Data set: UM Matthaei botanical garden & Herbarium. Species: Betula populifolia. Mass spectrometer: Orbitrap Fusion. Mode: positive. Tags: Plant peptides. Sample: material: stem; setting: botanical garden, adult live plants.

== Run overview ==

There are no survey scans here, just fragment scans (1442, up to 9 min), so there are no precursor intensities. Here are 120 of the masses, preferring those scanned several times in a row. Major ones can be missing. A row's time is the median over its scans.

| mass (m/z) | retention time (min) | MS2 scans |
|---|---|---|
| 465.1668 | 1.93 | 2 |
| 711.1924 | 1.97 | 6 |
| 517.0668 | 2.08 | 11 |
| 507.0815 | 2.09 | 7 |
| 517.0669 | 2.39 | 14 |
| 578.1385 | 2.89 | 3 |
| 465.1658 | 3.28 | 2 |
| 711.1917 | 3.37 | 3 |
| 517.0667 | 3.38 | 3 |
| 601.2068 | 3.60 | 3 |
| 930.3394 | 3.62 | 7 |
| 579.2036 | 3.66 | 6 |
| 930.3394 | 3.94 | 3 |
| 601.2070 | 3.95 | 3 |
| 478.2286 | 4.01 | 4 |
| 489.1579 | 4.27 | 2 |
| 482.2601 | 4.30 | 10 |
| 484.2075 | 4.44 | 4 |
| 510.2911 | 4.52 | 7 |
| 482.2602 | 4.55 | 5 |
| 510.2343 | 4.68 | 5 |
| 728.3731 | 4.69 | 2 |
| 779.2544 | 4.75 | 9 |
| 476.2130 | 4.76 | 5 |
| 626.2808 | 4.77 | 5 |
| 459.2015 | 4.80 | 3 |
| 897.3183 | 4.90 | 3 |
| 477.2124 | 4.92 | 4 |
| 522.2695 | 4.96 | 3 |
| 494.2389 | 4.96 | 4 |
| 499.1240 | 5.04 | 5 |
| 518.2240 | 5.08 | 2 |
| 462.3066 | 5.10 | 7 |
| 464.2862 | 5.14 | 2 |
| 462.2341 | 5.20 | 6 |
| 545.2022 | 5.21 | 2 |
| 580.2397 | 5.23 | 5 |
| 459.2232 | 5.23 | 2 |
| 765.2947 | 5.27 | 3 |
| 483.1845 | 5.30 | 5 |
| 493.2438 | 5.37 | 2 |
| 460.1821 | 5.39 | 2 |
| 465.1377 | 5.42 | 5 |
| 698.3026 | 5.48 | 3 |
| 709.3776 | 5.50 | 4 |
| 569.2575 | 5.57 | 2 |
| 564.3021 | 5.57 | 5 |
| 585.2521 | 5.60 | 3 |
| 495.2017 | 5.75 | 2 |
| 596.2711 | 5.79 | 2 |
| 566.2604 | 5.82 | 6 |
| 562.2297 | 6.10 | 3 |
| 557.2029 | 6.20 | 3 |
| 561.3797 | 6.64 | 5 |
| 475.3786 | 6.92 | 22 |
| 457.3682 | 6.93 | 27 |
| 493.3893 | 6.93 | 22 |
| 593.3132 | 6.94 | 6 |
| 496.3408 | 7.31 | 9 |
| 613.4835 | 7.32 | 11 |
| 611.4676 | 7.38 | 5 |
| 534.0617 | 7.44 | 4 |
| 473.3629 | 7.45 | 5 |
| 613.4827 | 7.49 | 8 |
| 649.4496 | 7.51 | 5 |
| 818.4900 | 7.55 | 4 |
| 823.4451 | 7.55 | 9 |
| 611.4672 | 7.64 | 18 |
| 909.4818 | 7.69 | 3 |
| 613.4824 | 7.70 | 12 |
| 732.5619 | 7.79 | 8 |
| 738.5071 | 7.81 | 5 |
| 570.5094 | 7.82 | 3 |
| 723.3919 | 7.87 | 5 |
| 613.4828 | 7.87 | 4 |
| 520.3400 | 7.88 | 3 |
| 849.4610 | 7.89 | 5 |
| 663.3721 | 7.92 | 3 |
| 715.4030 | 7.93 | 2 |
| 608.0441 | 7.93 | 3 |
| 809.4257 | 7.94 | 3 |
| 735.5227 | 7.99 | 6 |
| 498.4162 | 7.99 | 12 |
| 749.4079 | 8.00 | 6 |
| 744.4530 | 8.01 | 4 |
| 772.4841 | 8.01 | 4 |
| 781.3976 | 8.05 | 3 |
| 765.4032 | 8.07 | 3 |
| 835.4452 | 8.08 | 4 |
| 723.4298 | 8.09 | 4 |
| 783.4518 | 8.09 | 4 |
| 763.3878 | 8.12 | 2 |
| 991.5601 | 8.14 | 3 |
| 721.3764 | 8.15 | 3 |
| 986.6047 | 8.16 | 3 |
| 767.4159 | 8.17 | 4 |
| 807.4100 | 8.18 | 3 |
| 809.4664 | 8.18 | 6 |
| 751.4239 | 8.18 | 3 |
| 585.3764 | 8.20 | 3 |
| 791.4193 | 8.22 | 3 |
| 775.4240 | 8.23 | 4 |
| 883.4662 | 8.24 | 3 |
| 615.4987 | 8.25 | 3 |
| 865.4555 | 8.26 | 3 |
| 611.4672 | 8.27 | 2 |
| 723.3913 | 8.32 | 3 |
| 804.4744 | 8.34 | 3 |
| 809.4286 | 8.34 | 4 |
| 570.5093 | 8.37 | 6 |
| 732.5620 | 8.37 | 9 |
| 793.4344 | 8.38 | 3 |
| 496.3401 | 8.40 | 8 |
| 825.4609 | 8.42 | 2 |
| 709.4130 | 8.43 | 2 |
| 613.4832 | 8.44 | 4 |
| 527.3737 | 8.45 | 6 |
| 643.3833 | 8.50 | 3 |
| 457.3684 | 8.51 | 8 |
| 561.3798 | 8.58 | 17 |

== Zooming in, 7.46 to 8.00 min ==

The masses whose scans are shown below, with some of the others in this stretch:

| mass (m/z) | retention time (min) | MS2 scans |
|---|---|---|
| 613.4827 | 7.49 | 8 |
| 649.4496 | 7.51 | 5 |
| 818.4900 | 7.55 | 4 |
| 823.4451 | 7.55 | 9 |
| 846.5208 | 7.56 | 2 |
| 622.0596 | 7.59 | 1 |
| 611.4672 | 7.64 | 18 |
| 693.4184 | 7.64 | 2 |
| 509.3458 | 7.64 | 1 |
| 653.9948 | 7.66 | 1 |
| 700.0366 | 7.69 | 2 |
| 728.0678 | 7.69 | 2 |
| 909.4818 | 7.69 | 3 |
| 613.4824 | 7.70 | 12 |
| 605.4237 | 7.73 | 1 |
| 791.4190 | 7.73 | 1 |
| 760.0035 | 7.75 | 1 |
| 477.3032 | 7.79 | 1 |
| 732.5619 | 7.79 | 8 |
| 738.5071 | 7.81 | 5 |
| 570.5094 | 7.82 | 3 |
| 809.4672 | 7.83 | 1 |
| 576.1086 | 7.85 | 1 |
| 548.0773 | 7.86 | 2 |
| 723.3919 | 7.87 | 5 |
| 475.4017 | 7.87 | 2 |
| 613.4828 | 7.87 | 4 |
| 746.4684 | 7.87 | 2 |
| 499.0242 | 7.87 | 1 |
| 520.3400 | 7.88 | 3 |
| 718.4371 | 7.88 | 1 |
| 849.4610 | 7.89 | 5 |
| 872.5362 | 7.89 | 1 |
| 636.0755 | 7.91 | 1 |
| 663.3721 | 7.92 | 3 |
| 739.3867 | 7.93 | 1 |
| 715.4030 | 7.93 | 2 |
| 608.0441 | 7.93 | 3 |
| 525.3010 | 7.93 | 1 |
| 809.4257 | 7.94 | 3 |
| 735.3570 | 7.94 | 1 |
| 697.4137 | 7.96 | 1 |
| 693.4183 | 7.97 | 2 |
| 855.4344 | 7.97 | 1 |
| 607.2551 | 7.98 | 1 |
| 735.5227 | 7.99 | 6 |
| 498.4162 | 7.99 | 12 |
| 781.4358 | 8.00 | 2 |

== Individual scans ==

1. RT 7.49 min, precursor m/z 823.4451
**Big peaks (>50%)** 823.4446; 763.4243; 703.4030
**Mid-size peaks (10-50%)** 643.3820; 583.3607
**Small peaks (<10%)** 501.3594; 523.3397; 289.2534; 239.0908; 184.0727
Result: C41H68NaO15+; most likely C41H68O15 as [M+Na]+. No structure assigned. This ion alone may not settle the call.
Fragment ions: 823.4446 precursor; 763.4243 C39H64NaO13+ (loss of C2H4O2); 643.3820 C35H56NaO9+; 583.3607 C33H52NaO7+; 523.3397 C31H48NaO5+; 501.3594 C31H49O5+; 289.2534 C20H33O+

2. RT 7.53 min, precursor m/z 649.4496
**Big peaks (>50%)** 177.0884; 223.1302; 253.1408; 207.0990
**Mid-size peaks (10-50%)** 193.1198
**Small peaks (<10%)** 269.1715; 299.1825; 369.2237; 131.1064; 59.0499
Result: Best ion formula, uncertain: C32H66NaO11+. This ion alone may not settle the call.
Fragment ions: 299.1825 C14H28NaO5+; 269.1715 C13H26NaO4+; 131.1064 C7H15O2+; 59.0499 C3H7O+

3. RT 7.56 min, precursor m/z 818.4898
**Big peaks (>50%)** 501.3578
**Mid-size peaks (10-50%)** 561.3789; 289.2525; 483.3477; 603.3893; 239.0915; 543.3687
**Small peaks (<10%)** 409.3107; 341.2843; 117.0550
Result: Appears at about the same time as scan 1, and the two masses fit one molecule, C41H68O15, as [M+Na]+ there and [M+NH4]+ here. The ion is then C41H72NO15+.
Fragment ions: 561.3789 C33H53O7+; 501.3578 C31H49O5+; 409.3107 C28H41O2+; 341.2843 C24H37O+; 289.2525 C20H33O+; 239.0915 C12H15O5+; 117.0550 C5H9O3+

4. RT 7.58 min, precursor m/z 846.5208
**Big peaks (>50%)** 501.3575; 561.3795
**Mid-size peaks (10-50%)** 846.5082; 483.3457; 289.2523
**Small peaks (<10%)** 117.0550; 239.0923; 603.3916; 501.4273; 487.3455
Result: Low-mass fragments fit 117.0550 C5H9O3+.

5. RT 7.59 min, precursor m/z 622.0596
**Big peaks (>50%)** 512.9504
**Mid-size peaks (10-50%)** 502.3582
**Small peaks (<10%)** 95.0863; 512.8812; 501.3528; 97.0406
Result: Low-mass fragments fit 97.0406 C4H5N2O+, 95.0863 C7H11+. Candidate ion formulas, none certain: C22H14F2N7O13+ 0.87. The first would be C22H13F2N7O13 as [M+H]+.

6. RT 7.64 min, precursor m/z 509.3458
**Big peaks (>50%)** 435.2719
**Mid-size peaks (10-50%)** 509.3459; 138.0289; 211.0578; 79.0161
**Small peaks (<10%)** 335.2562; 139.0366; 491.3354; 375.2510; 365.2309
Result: Best ion formula, uncertain: C27H50NaO7+.
Fragment ions: 509.3459 precursor; 491.3354 C27H48NaO6+ (loss of H2O); 435.2719 C23H40NaO6+ (loss of C4H10O); 375.2510 C21H36NaO4+; 365.2309 C19H34NaO5+; 335.2562 C19H36NaO3+; 211.0578 C8H12NaO5+; 139.0366 C5H8NaO3+; 79.0161 C3H4NaO+

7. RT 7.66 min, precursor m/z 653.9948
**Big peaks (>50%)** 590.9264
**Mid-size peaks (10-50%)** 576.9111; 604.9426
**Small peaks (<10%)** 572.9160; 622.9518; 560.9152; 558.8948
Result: Reads as inorganic or metal-containing ion.

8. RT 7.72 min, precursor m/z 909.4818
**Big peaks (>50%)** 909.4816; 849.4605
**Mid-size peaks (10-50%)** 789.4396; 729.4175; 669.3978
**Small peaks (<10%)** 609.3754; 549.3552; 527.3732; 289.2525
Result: C45H74NaO17+; most likely C45H74O17 as [M+Na]+. No structure assigned.
Fragment ions: 909.4816 precursor; 849.4605 C43H70NaO15+ (loss of C2H4O2); 729.4175 C39H62NaO11+; 669.3978 C37H58NaO9+; 609.3754 C35H54NaO7+; 549.3552 C33H50NaO5+

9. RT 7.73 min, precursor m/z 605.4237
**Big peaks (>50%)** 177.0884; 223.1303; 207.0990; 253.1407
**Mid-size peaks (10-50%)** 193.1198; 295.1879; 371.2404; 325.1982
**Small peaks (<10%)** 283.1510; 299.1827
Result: [M+Na]+ of C30H62O10; a weak lead is Polidocanol, CCCCCCCCCCCCOCCOCCOCCOCCOCCOCCOCCOCCOCCO or something close to it. This ion alone may not settle the call.
Fragment ions: 371.2404 C18H36NaO6+; 299.1827 C14H28NaO5+

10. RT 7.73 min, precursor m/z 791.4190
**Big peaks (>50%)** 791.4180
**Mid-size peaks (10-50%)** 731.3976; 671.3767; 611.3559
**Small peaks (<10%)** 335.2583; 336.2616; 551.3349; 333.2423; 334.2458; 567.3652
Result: C40H64NaO14+; most likely C40H64O14 as [M+Na]+. No structure assigned.
Fragment ions: 791.4180 precursor; 731.3976 C38H60NaO12+ (loss of C2H4O2); 611.3559 C34H52NaO8+; 567.3652 C33H52NaO6+; 551.3349 C32H48NaO6+; 335.2583 C21H35O3+; 333.2423 C21H33O3+

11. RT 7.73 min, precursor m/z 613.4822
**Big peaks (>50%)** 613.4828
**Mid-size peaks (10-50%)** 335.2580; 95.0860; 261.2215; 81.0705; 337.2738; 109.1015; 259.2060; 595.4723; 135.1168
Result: C39H65O5+; most likely C39H64O5 as [M+H]+. No structure assigned. Class: Glycerolipids.
Fragment ions: 613.4828 precursor; 595.4723 C39H63O4+ (loss of H2O); 337.2738 C21H37O3+; 335.2580 C21H35O3+; 261.2215 C18H29O+; 259.2060 C18H27O+; 135.1168 C10H15+; 109.1015 C8H13+; 95.0860 C7H11+; 81.0705 C6H9+

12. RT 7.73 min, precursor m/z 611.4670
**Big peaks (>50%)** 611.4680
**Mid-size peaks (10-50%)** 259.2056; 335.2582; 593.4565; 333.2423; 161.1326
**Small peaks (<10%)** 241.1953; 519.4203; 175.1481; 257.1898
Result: Ion formula C39H63O5+; adduct and structure open.
Fragment ions: 611.4680 precursor; 593.4565 C39H61O4+ (loss of H2O); 519.4203 C36H55O2+ (loss of C3H8O3); 335.2582 C21H35O3+; 333.2423 C21H33O3+; 259.2056 C18H27O+; 257.1898 C18H25O+; 241.1953 C18H25+; 175.1481 C13H19+; 161.1326 C12H17+

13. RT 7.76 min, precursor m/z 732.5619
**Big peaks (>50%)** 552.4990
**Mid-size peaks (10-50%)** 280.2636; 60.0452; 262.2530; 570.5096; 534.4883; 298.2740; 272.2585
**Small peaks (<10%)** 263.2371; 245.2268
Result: C40H78NO10+; most likely C40H77NO10 as [M+H]+. No structure assigned. Class: Sphingolipids.
Fragment ions: 570.5096 C34H68NO5+; 552.4990 C34H66NO4+; 534.4883 C34H64NO3+; 298.2740 C18H36NO2+; 280.2636 C18H34NO+; 272.2585 C16H34NO2+; 263.2371 C18H31O+; 262.2530 C18H32N+; 245.2268 C18H29+; 60.0452 C2H6NO+

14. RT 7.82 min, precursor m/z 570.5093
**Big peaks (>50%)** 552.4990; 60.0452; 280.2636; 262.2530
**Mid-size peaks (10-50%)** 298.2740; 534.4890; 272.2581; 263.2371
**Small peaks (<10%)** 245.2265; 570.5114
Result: Ion formula C34H68NO5+; adduct and structure open.
Fragment ions: 570.5114 precursor; 552.4990 C34H66NO4+ (loss of H2O); 534.4890 C34H64NO3+ (loss of 2 H2O); 298.2740 C18H36NO2+; 280.2636 C18H34NO+; 272.2581 C16H34NO2+; 263.2371 C18H31O+; 262.2530 C18H32N+; 245.2265 C18H29+; 60.0452 C2H6NO+

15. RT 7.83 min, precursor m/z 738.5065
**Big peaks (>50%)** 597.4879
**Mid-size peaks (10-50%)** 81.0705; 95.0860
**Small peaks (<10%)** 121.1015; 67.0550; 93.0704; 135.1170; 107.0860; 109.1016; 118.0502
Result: [M+H]+ of PE 36:5, C41H72NO8P (rule-based lipid annotation).
Fragment ions: 597.4879 C39H65O4+; 135.1170 C10H15+; 121.1015 C9H13+; 118.0502 C4H8NO3+; 109.1016 C8H13+; 107.0860 C8H11+; 95.0860 C7H11+; 93.0704 C7H9+; 81.0705 C6H9+; 67.0550 C5H7+

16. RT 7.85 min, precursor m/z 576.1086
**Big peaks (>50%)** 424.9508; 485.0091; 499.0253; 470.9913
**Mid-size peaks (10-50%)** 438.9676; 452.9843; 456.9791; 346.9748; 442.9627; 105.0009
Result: Unknown.

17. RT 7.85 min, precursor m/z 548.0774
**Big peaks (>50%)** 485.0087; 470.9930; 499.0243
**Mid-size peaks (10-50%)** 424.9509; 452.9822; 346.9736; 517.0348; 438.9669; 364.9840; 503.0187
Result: Mass differences fit CH5N to 517.0348, C2H7N to 503.0187.

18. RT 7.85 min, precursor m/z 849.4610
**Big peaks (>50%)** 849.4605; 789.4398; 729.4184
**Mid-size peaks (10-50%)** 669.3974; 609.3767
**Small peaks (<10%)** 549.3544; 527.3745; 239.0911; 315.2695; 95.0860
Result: C43H70NaO15+; most likely C43H70O15 as [M+Na]+. No structure assigned.
Fragment ions: 849.4605 precursor; 789.4398 C41H66NaO13+ (loss of C2H4O2); 669.3974 C37H58NaO9+; 609.3767 C35H54NaO7+; 549.3544 C33H50NaO5+; 527.3745 C33H51O5+

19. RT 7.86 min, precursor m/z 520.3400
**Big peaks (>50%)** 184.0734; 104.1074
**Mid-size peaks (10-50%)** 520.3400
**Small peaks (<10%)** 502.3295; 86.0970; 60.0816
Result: lysophosphatidylcholine; LPC 18:2; C26H50NO7P; [M+H]+.
Fragment ions: 520.3400 precursor; 502.3295 C26H49NO6P+ (loss of H2O); 184.0734 C5H15NO4P+; 104.1074 C5H14NO+; 86.0970 C5H12N+

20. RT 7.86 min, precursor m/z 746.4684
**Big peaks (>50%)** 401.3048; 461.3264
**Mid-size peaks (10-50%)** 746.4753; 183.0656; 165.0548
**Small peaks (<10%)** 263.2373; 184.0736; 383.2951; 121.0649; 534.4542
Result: Candidate ion formulas, none certain: C38H68NO13+ 0.51. Assuming C38H68NO13+: fragments: 461.3264 C28H45O5+, 401.3048 C26H41O3+, 383.2951 C26H39O2+, 263.2373 C18H31O+, 183.0656 C9H11O4+, 165.0548 C9H9O3+, 121.0649 C8H9O+.

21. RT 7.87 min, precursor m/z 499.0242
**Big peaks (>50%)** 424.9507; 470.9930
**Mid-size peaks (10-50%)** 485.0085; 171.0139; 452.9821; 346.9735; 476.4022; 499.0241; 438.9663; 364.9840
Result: Mass differences fit C2H4 to 470.9930, C2H6O to 452.9821. Candidate ion formulas, none certain: C12H21O17P2+ 0.18.

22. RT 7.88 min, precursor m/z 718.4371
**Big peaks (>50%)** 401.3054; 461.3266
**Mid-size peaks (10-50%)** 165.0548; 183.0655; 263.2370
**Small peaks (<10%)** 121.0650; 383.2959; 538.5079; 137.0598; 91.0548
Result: C36H64NO13+; most likely C36H60O13 as [M+NH4]+. No structure assigned. This ion alone may not settle the call.
Fragment ions: 461.3266 C28H45O5+; 401.3054 C26H41O3+; 383.2959 C26H39O2+; 263.2370 C18H31O+; 183.0655 C9H11O4+; 165.0548 C9H9O3+; 121.0650 C8H9O+

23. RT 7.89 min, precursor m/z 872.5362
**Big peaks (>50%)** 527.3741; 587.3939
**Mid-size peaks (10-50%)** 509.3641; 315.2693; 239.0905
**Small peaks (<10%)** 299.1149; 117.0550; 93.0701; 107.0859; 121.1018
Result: Low-mass fragments fit 121.1018 C9H13+, 117.0550 C5H9O3+, 107.0859 C8H11+, 93.0701 C7H9+.

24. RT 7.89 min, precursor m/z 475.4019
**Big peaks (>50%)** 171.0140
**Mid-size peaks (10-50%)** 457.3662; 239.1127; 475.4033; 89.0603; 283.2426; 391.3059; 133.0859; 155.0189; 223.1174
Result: Low-mass fragments fit 89.0603 C4H9O2+. Often a marker: 89.0603 (polyethylene glycol unit); isomers are possible.

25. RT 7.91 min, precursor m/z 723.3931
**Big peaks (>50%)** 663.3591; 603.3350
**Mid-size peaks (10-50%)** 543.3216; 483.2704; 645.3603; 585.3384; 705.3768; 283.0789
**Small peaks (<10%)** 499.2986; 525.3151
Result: Elutes with scan 22, and together they fit one molecule, C36H60O13, as [M+NH4]+ there and [M+Na]+ here. The ion is then C36H60NaO13+.

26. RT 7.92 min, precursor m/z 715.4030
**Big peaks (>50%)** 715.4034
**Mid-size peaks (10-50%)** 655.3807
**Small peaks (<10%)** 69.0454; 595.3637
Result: C38H60NaO11+; most likely C38H60O11 as [M+Na]+. No structure assigned.
Ranked candidates for C38H60O11 [M+Na]+: CC(=O)OC(C)(C)C=CC(=O)C(C)C1C(O)CC2(C)C3CC=C4C(CC(OC5OC(CO)C(O)C(O)C5O)C(O)C4(C)C)C3(C)CCC12C (0.07); CC(=O)OC(C)(C)C1OC23OC1CC(C)C2C1(C)CCC24CC25CCC(OC2OC(CO)C(O)C(O)C2O)C(C)(C)C5CCC4C1(C)C3O (0.04); CC(=O)OC(C)(C)C=CC(=O)C(C)(O)C1C(O)CC2(C)C3CC=C4C(CC(C5OC(CO)C(O)C(O)C5O)C(O)C4(C)C)C3(C)CCC12C (0.04); not listed (0.85)
Fragment ions: 715.4034 precursor; 655.3807 C36H56NaO9+ (loss of C2H4O2)

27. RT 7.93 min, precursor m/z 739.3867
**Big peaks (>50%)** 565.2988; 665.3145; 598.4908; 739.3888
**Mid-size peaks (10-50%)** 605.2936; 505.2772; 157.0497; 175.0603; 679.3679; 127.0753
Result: Mass differences fit C2H4O2 to 679.3679.

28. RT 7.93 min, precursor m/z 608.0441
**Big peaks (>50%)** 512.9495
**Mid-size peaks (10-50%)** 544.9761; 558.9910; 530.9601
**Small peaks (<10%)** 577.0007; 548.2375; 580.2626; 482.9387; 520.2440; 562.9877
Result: Reads as inorganic or metal-containing ion.

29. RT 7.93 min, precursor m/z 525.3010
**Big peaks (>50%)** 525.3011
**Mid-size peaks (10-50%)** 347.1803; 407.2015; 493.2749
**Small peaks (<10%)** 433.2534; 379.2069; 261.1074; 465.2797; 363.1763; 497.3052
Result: Mass differences fit CH4O to 493.2749, C2H4O2 to 465.2797. Candidate ion formulas, none certain: C35H41O4+ 0.60. Assuming C35H41O4+: fragment formulas: 493.2749 C34H37O3+, 465.2797 C33H37O2+, 433.2534 C32H33O+, 407.2015 C29H27O2+, 379.2069 C28H27O+, 363.1763 C27H23O+, 347.1803 C27H23+.

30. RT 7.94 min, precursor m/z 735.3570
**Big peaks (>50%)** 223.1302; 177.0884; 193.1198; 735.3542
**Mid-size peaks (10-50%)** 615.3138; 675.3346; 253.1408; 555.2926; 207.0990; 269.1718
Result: C36H56NaO14+; most likely C36H56O14 as [M+Na]+. No structure assigned.
Fragment ions: 735.3542 precursor; 675.3346 C34H52NaO12+ (loss of C2H4O2); 555.2926 C30H44NaO8+; 269.1718 C13H26NaO4+; 253.1408 C12H22NaO4+; 223.1302 C11H20NaO3+; 207.0990 C10H16NaO3+; 193.1198 C10H18NaO2+; 177.0884 C9H14NaO2+

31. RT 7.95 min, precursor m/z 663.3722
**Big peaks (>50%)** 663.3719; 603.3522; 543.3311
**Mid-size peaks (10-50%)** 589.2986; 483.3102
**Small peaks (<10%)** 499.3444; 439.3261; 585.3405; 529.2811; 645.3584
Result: C34H56NaO11+; most likely C34H56O11 as [M+Na]+. No structure assigned.
Fragment ions: 663.3719 precursor; 645.3584 C34H54NaO10+ (loss of H2O); 589.2986 C30H46NaO10+ (loss of C4H10O); 499.3444 C31H47O5+; 483.3102 C28H44NaO5+; 439.3261 C22H47O8+

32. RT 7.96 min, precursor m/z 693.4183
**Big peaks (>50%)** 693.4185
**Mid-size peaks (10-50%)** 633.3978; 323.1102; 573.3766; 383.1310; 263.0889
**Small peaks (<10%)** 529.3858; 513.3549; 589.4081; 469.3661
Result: Elutes with scan 26, and the two masses fit one molecule, C38H60O11, as [M+Na]+ there and [M+H]+ here. From this scan alone: C36H62NaO11+; most likely C36H62O11 as [M+Na]+. No structure assigned.
Fragment ions: 693.4185 precursor; 633.3978 C34H58NaO9+ (loss of C2H4O2); 529.3858 C31H54NaO5+; 513.3549 C30H50NaO5+; 383.1310 C16H24NaO9+; 323.1102 C14H20NaO7+; 263.0889 C12H16NaO5+

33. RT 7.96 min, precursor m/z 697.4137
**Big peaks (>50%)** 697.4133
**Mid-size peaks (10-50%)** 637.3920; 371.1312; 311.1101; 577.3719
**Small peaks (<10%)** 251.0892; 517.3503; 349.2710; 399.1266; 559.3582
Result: Best ion formula, uncertain: C35H62NaO12+.
Fragment ions: 697.4133 precursor; 637.3920 C33H58NaO10+ (loss of C2H4O2); 517.3503 C29H50NaO6+; 399.1266 C16H24NaO10+; 371.1312 C15H24NaO9+; 349.2710 C20H38NaO3+; 311.1101 C13H20NaO7+; 251.0892 C11H16NaO5+

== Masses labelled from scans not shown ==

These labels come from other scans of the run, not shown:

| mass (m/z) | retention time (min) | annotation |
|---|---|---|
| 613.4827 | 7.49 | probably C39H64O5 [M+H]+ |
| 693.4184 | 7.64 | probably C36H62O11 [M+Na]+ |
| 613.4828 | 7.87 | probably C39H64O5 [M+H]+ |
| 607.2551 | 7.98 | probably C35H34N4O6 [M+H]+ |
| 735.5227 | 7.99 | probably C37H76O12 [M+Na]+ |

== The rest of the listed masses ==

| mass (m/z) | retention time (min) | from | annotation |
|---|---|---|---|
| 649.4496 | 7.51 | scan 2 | tentatively C32H66NaO11+ |
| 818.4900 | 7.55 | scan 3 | probably C41H68O15 [M+NH4]+ |
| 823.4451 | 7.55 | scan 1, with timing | probably [M+Na]+ of the molecule that gives 818.4900 (C41H68O15) |
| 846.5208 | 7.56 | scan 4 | not assigned |
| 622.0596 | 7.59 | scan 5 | not assigned |
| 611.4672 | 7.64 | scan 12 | C39H63O5+ |
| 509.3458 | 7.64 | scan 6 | tentatively C27H50NaO7+ |
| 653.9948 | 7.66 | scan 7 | probably an inorganic or metal-containing ion |
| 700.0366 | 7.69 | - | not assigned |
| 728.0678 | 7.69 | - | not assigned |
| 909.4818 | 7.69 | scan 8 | probably C45H74O17 [M+Na]+ |
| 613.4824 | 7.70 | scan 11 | probably C39H64O5 [M+H]+ |
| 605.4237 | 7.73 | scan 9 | tentatively Polidocanol or an isomer, C30H62O10 [M+Na]+, usually a lab contaminant |
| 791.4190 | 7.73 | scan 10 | probably C40H64O14 [M+Na]+ |
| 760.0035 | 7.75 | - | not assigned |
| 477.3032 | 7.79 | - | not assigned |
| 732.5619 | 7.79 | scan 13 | probably C40H77NO10 [M+H]+ |
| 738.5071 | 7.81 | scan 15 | PE 36:5, C41H72NO8P [M+H]+ |
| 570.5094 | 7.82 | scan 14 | C34H68NO5+ |
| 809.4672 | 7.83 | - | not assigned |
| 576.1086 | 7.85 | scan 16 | not assigned |
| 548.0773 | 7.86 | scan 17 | not assigned |
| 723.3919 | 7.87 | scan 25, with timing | probably [M+Na]+ of the molecule that gives 718.4371 (C36H60O13) |
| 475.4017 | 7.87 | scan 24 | not assigned |
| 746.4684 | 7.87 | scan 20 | not assigned |
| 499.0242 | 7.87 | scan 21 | not assigned |
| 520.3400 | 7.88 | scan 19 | LPC 18:2, C26H50NO7P [M+H]+ |
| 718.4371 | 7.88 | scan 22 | probably C36H60O13 [M+NH4]+ |
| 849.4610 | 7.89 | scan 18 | probably C43H70O15 [M+Na]+ |
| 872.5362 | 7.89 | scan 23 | not assigned |
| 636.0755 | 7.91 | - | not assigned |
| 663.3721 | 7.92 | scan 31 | probably C34H56O11 [M+Na]+ |
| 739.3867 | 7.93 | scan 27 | not assigned |
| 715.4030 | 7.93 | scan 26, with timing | probably C38H60O11 [M+Na]+, though it may just be [M+2Na-H]+ of the molecule that gives 693.4183 (C36H62O11) |
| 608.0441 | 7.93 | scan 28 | probably an inorganic or metal-containing ion |
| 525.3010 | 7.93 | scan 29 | not assigned |
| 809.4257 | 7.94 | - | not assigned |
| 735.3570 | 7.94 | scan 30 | probably C36H56O14 [M+Na]+ |
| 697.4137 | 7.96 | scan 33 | tentatively C35H62NaO12+ |
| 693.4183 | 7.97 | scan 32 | probably C36H62O11 [M+Na]+ |
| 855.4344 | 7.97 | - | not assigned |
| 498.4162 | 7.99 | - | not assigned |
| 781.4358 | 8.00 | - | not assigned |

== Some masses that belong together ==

- At 7.55 min, 2 masses probably come from one molecule, C41H68O15: 818.4900 [M+NH4]+ and 823.4451 [M+Na]+.
- At 7.88 min, 2 masses probably come from one molecule, C36H60O13: 718.4371 [M+NH4]+ and 723.3919 [M+Na]+.